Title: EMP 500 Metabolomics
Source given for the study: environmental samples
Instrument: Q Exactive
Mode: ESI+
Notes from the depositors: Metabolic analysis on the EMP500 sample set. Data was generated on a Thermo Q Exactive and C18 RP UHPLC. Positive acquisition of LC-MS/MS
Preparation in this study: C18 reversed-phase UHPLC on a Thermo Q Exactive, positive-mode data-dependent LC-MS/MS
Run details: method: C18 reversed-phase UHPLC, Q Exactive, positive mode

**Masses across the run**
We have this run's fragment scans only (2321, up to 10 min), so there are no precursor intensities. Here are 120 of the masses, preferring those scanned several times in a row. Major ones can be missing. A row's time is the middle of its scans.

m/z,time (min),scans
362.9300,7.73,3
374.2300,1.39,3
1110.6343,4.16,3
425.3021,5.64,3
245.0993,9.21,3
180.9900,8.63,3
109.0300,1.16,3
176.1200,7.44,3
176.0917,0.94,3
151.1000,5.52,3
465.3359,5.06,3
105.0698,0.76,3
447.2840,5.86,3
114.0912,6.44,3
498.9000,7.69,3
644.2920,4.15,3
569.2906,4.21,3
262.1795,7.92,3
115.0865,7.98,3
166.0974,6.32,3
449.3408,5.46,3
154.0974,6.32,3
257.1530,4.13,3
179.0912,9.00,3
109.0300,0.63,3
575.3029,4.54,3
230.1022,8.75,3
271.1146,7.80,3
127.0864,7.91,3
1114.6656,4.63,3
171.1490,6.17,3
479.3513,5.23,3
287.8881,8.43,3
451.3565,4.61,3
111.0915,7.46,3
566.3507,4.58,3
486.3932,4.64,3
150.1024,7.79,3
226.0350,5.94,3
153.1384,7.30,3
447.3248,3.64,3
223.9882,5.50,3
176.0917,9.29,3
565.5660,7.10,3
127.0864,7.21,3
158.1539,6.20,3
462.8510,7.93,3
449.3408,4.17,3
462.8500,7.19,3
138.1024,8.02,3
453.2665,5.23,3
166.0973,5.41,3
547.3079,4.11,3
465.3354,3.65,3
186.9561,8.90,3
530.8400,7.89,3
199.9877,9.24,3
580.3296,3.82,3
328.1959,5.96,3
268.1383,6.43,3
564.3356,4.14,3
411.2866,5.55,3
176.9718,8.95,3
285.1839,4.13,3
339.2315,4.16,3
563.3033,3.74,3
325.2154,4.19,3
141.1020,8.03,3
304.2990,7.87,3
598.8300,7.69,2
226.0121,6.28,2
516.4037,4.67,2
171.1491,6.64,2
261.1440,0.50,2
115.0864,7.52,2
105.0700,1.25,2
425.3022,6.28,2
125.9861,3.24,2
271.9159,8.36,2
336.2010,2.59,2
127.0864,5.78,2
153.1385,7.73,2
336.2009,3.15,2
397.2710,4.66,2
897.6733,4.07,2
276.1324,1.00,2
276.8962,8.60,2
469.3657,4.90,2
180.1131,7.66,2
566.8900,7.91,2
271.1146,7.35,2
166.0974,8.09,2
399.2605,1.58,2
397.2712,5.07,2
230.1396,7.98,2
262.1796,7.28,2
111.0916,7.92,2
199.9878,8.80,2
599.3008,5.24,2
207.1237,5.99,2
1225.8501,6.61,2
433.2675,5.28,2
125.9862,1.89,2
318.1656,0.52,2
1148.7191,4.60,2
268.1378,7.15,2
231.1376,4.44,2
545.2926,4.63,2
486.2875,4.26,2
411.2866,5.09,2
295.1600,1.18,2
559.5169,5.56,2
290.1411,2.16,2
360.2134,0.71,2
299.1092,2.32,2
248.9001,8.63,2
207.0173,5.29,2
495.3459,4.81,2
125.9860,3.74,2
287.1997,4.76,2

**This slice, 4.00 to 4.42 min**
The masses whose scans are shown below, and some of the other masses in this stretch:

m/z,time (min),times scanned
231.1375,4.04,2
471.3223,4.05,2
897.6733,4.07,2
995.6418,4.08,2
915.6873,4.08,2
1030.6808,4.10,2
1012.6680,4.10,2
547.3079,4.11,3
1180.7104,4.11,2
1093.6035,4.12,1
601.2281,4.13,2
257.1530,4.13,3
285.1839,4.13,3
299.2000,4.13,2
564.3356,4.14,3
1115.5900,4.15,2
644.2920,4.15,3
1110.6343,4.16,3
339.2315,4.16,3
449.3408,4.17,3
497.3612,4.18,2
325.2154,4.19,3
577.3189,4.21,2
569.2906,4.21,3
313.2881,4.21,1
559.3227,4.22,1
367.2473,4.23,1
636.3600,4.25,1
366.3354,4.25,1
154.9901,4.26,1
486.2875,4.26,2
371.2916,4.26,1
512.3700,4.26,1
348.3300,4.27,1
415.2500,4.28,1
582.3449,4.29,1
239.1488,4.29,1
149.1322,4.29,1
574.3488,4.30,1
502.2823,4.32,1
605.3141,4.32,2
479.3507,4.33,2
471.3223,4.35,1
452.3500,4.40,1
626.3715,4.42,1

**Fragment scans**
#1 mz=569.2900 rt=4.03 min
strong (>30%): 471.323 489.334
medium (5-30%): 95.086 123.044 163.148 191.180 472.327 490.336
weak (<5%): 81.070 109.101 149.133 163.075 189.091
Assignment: Ion C31H46NaO6S+, likely [M+Na]+ of C31H46O6S; structure open.
Peaks: 489.334 C31H46NaO3+ (SO3 lost) | 471.323 C31H44NaO2+ (H2O4S lost) | 191.180 C14H23+ | 163.148 C12H19+ | 163.075 C10H11O2+ | 149.133 C11H17+ | 123.044 C7H7O2+ | 109.101 C8H13+ | 95.086 C7H11+ | 81.070 C6H9+

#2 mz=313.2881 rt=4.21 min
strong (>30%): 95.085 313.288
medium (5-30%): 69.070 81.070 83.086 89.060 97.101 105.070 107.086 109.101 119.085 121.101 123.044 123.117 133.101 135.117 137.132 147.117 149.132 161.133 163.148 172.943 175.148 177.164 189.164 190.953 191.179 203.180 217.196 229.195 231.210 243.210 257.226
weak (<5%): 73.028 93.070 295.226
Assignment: Composition C23H37+; not identified further.
Peaks: 313.288 C23H37+ precursor | 257.226 C19H29+ (C4H8 lost) | 243.210 C18H27+ (C5H10 lost) | 231.210 C17H27+ (C6H10 lost) | 229.195 C17H25+ (C6H12 lost) | 217.196 C16H25+ (C7H12 lost) | 203.180 C15H23+ (C8H14 lost) | 191.179 C14H23+ (C9H14 lost) | 189.164 C14H21+ (C9H16 lost) | 177.164 C13H21+ (C10H16 lost) | 175.148 C13H19+ (C10H18 lost) | 163.148 C12H19+ (C11H18 lost) | 161.133 C12H17+ (C11H20 lost) | 149.132 C11H17+ (C12H20 lost) | 147.117 C11H15+ (C12H22 lost) | 137.132 C10H17+ (C13H20 lost) | 135.117 C10H15+ (C13H22 lost) | 133.101 C10H13+ (C13H24 lost) | 123.117 C9H15+ (C14H22 lost) | 121.101 C9H13+ (C14H24 lost) | 119.085 C9H11+ (C14H26 lost) | 109.101 C8H13+ | 107.086 C8H11+ | 105.070 C8H9+ | 97.101 C7H13+ | 95.085 C7H11+ | 93.070 C7H9+ | 83.086 C6H11+ | 81.070 C6H9+ | 69.070 C5H9+

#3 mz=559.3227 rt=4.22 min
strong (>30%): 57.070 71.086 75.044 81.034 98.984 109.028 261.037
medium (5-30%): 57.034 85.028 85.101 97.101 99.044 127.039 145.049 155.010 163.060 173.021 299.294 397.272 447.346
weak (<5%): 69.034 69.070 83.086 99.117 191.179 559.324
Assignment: Tentatively the lipid LPI O-16:0 (C25H51O11P, [M+H]+).
Peaks: 559.324 C25H52O11P+ precursor | 397.272 C19H42O6P+ (C6H10O5 lost) | 299.294 C19H39O2+ | 261.037 C6H14O9P+ | 173.021 C3H10O6P+ | 163.060 C6H11O5+ | 155.010 C3H8O5P+ | 145.049 C6H9O4+ | 127.039 C6H7O3+ | 109.028 C6H5O2+ | 99.044 C5H7O2+ | 98.984 H4O4P+ | 97.101 C7H13+ | 85.101 C6H13+ | 85.028 C4H5O2+ | 83.086 C6H11+ | 81.034 C5H5O+ | 75.044 C3H7O2+ | 71.086 C5H11+ | 57.070 C4H9+ | 57.034 C3H5O+

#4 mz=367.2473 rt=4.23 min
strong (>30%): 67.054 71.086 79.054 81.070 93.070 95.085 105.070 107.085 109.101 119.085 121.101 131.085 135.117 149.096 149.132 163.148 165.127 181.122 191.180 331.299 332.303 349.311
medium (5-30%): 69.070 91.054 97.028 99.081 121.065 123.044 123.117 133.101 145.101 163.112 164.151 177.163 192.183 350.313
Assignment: Composition C21H35O5+; not identified further.
Peaks: 191.180 C14H23+ (C7H12O5 lost) | 181.122 C11H17O2+ (C10H18O3 lost) | 177.163 C13H21+ (C8H14O5 lost) | 165.127 C11H17O+ | 163.148 C12H19+ | 163.112 C11H15O+ | 149.132 C11H17+ | 149.096 C10H13O+ | 145.101 C11H13+ | 135.117 C10H15+ | 133.101 C10H13+ | 131.085 C10H11+ | 123.117 C9H15+ | 123.044 C7H7O2+ | 121.101 C9H13+ | 121.065 C8H9O+ | 119.085 C9H11+ | 109.101 C8H13+ | 107.085 C8H11+ | 105.070 C8H9+ | 99.081 C6H11O+ | 97.028 C5H5O2+ | 95.085 C7H11+ | 93.070 C7H9+ | 91.054 C7H7+ | 81.070 C6H9+ | 79.054 C6H7+ | 71.086 C5H11+ | 69.070 C5H9+ | 67.054 C5H7+

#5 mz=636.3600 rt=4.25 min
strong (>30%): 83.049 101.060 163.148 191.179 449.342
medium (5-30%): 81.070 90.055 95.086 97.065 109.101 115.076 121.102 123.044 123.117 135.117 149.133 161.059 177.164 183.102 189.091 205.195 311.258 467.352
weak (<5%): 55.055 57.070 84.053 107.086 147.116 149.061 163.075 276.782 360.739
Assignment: Best ion formula, uncertain: C30H54NO13+. This scan alone may not settle the call.
Peaks: 311.258 C19H35O3+ | 205.195 C15H25+ | 191.179 C14H23+ | 189.091 C12H13O2+ | 183.102 C10H15O3+ | 177.164 C13H21+ | 163.148 C12H19+ | 163.075 C10H11O2+ | 161.059 C10H9O2+ | 149.133 C11H17+ | 135.117 C10H15+ | 123.117 C9H15+ | 123.044 C7H7O2+ | 121.102 C9H13+ | 115.076 C6H11O2+ | 109.101 C8H13+ | 107.086 C8H11+ | 101.060 C5H9O2+ | 97.065 C6H9O+ | 95.086 C7H11+ | 83.049 C5H7O+ | 81.070 C6H9+

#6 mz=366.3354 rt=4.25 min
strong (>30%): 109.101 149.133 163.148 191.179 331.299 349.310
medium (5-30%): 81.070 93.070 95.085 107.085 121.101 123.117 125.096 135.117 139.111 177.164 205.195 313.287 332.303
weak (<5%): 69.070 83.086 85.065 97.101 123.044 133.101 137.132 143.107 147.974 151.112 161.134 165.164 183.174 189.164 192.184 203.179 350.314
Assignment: Ion C23H44NO2+, likely [M+NH4]+ of C23H40O2; structure open.
Peaks: 349.310 C23H41O2+ (NH3 lost) | 331.299 C23H39O+ (H2O + NH3 lost) | 313.287 C23H37+ (2 H2O + NH3 lost) | 205.195 C15H25+ (C8H19NO2 lost) | 191.179 C14H23+ (C9H21NO2 lost) | 177.164 C13H21+ (C10H23NO2 lost) | 163.148 C12H19+ | 151.112 C10H15O+ | 149.133 C11H17+ | 143.107 C8H15O2+ | 139.111 C9H15O+ | 135.117 C10H15+ | 125.096 C8H13O+ | 123.117 C9H15+ | 123.044 C7H7O2+ | 121.101 C9H13+ | 109.101 C8H13+ | 107.085 C8H11+ | 95.085 C7H11+ | 93.070 C7H9+ | 81.070 C6H9+ | 69.070 C5H9+

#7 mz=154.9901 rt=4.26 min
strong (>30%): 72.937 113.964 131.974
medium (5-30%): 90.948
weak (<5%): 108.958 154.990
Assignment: Reads as inorganic or metal-containing ion.

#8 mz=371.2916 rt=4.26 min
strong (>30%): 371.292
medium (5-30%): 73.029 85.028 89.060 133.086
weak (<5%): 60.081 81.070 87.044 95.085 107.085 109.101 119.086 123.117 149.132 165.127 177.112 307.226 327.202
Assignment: Appears at about the same time as scan 6, and together they fit one molecule, C23H40O2, as [M+NH4]+ there and [M+Na]+ here. Without that clue: Ion C25H39O2+, likely [M+H-2H2O]+ of C25H42O4; structure open. Class: Steroids and steroid derivatives. This scan alone may not settle the call.
Peaks: 371.292 C25H39O2+ precursor | 149.132 C11H17+ | 109.101 C8H13+ | 95.085 C7H11+ | 87.044 C4H7O2+ | 85.028 C4H5O2+ | 81.070 C6H9+ | 73.029 C3H5O2+

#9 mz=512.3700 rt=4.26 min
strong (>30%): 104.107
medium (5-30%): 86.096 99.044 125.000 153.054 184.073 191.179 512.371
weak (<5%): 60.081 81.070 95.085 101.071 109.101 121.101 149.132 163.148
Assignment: Composition C25H55NO7P+; not identified further. Class: Glycerophospholipids.
Peaks: 512.371 C25H55NO7P+ precursor | 191.179 C14H23+ | 184.073 C5H15NO4P+ | 163.148 C12H19+ | 153.054 C8H9O3+ | 125.000 C2H6O4P+ | 104.107 C5H14NO+ | 99.044 C5H7O2+ | 86.096 C5H12N+ | 60.081 C3H10N+

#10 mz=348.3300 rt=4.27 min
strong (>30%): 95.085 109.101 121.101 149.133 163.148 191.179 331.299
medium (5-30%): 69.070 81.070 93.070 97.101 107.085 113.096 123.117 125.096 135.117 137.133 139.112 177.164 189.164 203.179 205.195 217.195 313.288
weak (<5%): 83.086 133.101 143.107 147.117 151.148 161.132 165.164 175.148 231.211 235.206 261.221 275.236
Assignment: Small ions: 139.112 C9H15O+, 137.133 C10H17+, 135.117 C10H15+, 125.096 C8H13O+, 123.117 C9H15+, 121.101 C9H13+, 109.101 C8H13+, 107.085 C8H11+, 97.101 C7H13+, 95.085 C7H11+, 93.070 C7H9+, 81.070 C6H9+, 69.070 C5H9+. Formula: undetermined. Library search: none.

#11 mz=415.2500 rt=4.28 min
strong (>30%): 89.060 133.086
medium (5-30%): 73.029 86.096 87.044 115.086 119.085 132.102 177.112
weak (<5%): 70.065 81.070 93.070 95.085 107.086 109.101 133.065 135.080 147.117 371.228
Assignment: Small ions: 133.086 C6H13O3+, 132.102 C6H14NO2+, 119.085 C9H11+, 115.086 C5H11N2O+, 89.060 C4H9O2+, 87.044 C4H7O2+, 86.096 C5H12N+, 73.029 C3H5O2+. Formula: undetermined. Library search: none.

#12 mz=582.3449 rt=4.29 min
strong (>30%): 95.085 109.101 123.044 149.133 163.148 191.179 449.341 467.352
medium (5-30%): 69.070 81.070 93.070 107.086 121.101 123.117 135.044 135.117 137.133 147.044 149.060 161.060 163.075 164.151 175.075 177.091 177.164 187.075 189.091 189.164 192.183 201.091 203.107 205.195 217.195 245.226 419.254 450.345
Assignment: Small ions: 163.148 C12H19+, 149.133 C11H17+, 137.133 C10H17+, 135.117 C10H15+, 123.117 C9H15+, 121.101 C9H13+, 109.101 C8H13+, 107.086 C8H11+, 95.085 C7H11+, 93.070 C7H9+, 81.070 C6H9+, 69.070 C5H9+. Formula: undetermined. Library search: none.

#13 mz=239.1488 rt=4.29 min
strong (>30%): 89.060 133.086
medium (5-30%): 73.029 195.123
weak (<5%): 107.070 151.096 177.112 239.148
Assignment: Likely pentaethylene glycol, OCCOCCOCCOCCOCCO (C10H22O6, [M+H]+). Class: Organooxygen compounds.
Candidates for C10H22O6 [M+H]+, with the chance of each: pentaethylene glycol, OCCOCCOCCOCCOCCO (88%) | something else (12%)
Peaks: 239.148 C10H23O6+ precursor | 195.123 C8H19O5+ (C2H4O lost) | 177.112 C8H17O4+ (*CCOCCOCCOCCO) | 151.096 C6H15O4+ (*OCCOCCOCCO) | 133.086 C6H13O3+ (*CCOCCOCCO) | 89.060 C4H9O2+ (*CCOCCO) | 73.029 C3H5O2+

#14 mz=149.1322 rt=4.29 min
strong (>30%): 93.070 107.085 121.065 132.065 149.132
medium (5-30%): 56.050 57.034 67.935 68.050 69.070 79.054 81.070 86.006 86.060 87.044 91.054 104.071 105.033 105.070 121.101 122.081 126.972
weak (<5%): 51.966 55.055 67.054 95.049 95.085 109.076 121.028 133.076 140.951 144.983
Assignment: Composition C11H17+; not identified further.

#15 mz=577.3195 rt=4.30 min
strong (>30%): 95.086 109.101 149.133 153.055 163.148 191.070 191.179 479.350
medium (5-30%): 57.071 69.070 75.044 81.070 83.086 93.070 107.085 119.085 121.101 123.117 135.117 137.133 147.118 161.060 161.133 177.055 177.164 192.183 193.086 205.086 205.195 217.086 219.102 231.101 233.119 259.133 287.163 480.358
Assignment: Tentative formulas, best first: C32H51O5P2+ 0.62; C26H50NaO12+ 0.13. Assuming C32H51O5P2+: fragment formulas: 205.195 C15H25+, 191.179 C14H23+, 177.164 C13H21+, 163.148 C12H19+, 161.133 C12H17+, 161.060 C10H9O2+, 149.133 C11H17+, 147.118 C11H15+, 137.133 C10H17+, 135.117 C10H15+, 123.117 C9H15+, 121.101 C9H13+, 119.085 C9H11+, 109.101 C8H13+, 107.085 C8H11+, 95.086 C7H11+, 93.070 C7H9+, 83.086 C6H11+, 81.070 C6H9+, 75.044 C3H7O2+, 69.070 C5H9+, 57.071 C4H9+. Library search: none.

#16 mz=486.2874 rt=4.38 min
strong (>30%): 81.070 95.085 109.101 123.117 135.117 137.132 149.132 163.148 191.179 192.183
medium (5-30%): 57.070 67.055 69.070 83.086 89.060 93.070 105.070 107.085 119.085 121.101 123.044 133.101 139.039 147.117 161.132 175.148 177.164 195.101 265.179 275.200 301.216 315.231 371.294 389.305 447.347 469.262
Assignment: Ion C25H44NO6S+, likely [M+NH4]+ of C25H40O6S; structure open.
Candidates for C25H40O6S [M+NH4]+, with the chance of each: halisulfate 9, CC1CCC2C(=CCCC2(C)C)C1(C)CCC(CCCC1=CC(=O)OC1)COS(=O)(=O)O (7%) | CC1CCC2C(=CCCC2(C)C)C1(C)CCC(CCCC1=CCOC1=O)COS(=O)(=O)O (5%) | something else (88%)
Peaks: 469.262 C25H41O6S+ (NH3 lost) | 389.305 C25H41O3+ (H3NO3S lost) | 315.231 C21H31O2+ | 301.216 C20H29O2+ | 275.200 C18H27O2+ | 265.179 C16H25O3+ | 195.101 C11H15O3+ | 191.179 C14H23+ | 177.164 C13H21+ | 175.148 C13H19+ | 163.148 C12H19+ | 161.132 C12H17+ | 149.132 C11H17+ | 147.117 C11H15+ | 139.039 C7H7O3+ | 137.132 C10H17+ | 135.117 C10H15+ | 133.101 C10H13+ | 123.117 C9H15+ | 123.044 C7H7O2+ | 121.101 C9H13+ | 119.085 C9H11+ | 109.101 C8H13+ | 107.085 C8H11+ | 105.070 C8H9+ | 95.085 C7H11+ | 93.070 C7H9+ | 83.086 C6H11+ | 81.070 C6H9+ | 69.070 C5H9+ | 67.055 C5H7+ | 57.070 C4H9+

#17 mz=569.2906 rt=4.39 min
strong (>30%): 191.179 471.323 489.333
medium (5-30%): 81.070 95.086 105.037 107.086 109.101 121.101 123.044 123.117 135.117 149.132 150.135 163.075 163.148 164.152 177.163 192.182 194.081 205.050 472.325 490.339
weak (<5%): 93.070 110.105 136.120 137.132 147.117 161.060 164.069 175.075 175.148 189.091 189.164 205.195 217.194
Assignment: Ion C31H46NaO6S+, likely [M+Na]+ of C31H46O6S; structure open.
Peaks: 489.333 C31H46NaO3+ (SO3 lost) | 471.323 C31H44NaO2+ (H2O4S lost) | 191.179 C14H23+ | 177.163 C13H21+ | 163.148 C12H19+ | 163.075 C10H11O2+ | 149.132 C11H17+ | 135.117 C10H15+ | 123.117 C9H15+ | 123.044 C7H7O2+ | 121.101 C9H13+ | 109.101 C8H13+ | 107.086 C8H11+ | 105.037 C4H9OS+ | 95.086 C7H11+ | 81.070 C6H9+

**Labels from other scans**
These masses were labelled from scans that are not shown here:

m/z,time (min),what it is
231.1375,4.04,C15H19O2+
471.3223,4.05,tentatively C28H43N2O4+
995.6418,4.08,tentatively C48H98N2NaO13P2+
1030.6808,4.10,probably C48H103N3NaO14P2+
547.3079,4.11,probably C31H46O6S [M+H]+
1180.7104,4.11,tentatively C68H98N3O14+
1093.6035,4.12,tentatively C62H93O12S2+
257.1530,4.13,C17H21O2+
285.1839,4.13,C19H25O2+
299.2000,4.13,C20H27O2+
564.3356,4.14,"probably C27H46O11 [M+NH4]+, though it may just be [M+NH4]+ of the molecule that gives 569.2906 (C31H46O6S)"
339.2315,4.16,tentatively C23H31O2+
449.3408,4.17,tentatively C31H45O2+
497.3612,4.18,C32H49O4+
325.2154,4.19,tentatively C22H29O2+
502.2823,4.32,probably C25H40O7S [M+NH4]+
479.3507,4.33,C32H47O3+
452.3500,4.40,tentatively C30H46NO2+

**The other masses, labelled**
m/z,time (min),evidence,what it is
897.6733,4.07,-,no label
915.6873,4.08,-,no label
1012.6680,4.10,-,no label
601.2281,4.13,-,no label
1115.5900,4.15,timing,probably [2M+Na]+ of the molecule that gives 569.2906 (C31H46O6S)
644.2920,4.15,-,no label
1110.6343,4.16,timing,probably [2M+NH4]+ of the molecule that gives 547.3079 (C31H46O6S)
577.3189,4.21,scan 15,no label
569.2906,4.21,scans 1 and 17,probably C31H46O6S [M+Na]+
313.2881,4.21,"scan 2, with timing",probably [M+H-2H2O]+ of the molecule that gives 366.3354 (C23H40O2)
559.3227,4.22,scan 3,"tentatively LPI O-16:0, C25H51O11P [M+H]+"
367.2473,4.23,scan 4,C21H35O5+
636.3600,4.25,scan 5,tentatively C30H54NO13+
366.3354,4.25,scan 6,probably C23H40O2 [M+NH4]+
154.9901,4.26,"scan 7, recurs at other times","probably an inorganic or metal-containing ion (perhaps background, or a peak's tail)"
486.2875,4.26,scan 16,probably C25H40O6S [M+NH4]+
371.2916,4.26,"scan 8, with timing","probably C25H42O4 [M+H-2H2O]+, though it may just be [M+Na]+ of the molecule that gives 366.3354 (C23H40O2)"
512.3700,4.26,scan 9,C25H55NO7P+
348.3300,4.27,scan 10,no label
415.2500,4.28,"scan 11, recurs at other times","no label (perhaps background, or a peak's tail)"
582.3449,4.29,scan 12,no label
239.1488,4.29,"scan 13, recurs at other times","likely pentaethylene glycol, C10H22O6 [M+H]+, usually a lab contaminant (perhaps background, or a peak's tail)"
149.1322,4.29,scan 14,probably C11H17+
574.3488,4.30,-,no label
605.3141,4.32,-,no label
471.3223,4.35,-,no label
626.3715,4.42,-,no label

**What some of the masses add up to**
- At 4.11 min, 2 masses probably come from one molecule, C31H46O6S: 547.3079 [M+H]+ and 1110.6343 [2M+NH4]+.
- At 4.21 min, 2 masses probably come from one molecule, C31H46O6S: 569.2906 [M+Na]+ and 1115.5900 [2M+Na]+.
- At 4.25 min, 2 masses probably come from one molecule, C23H40O2: 366.3354 [M+NH4]+ and 313.2881 [M+H-2H2O]+.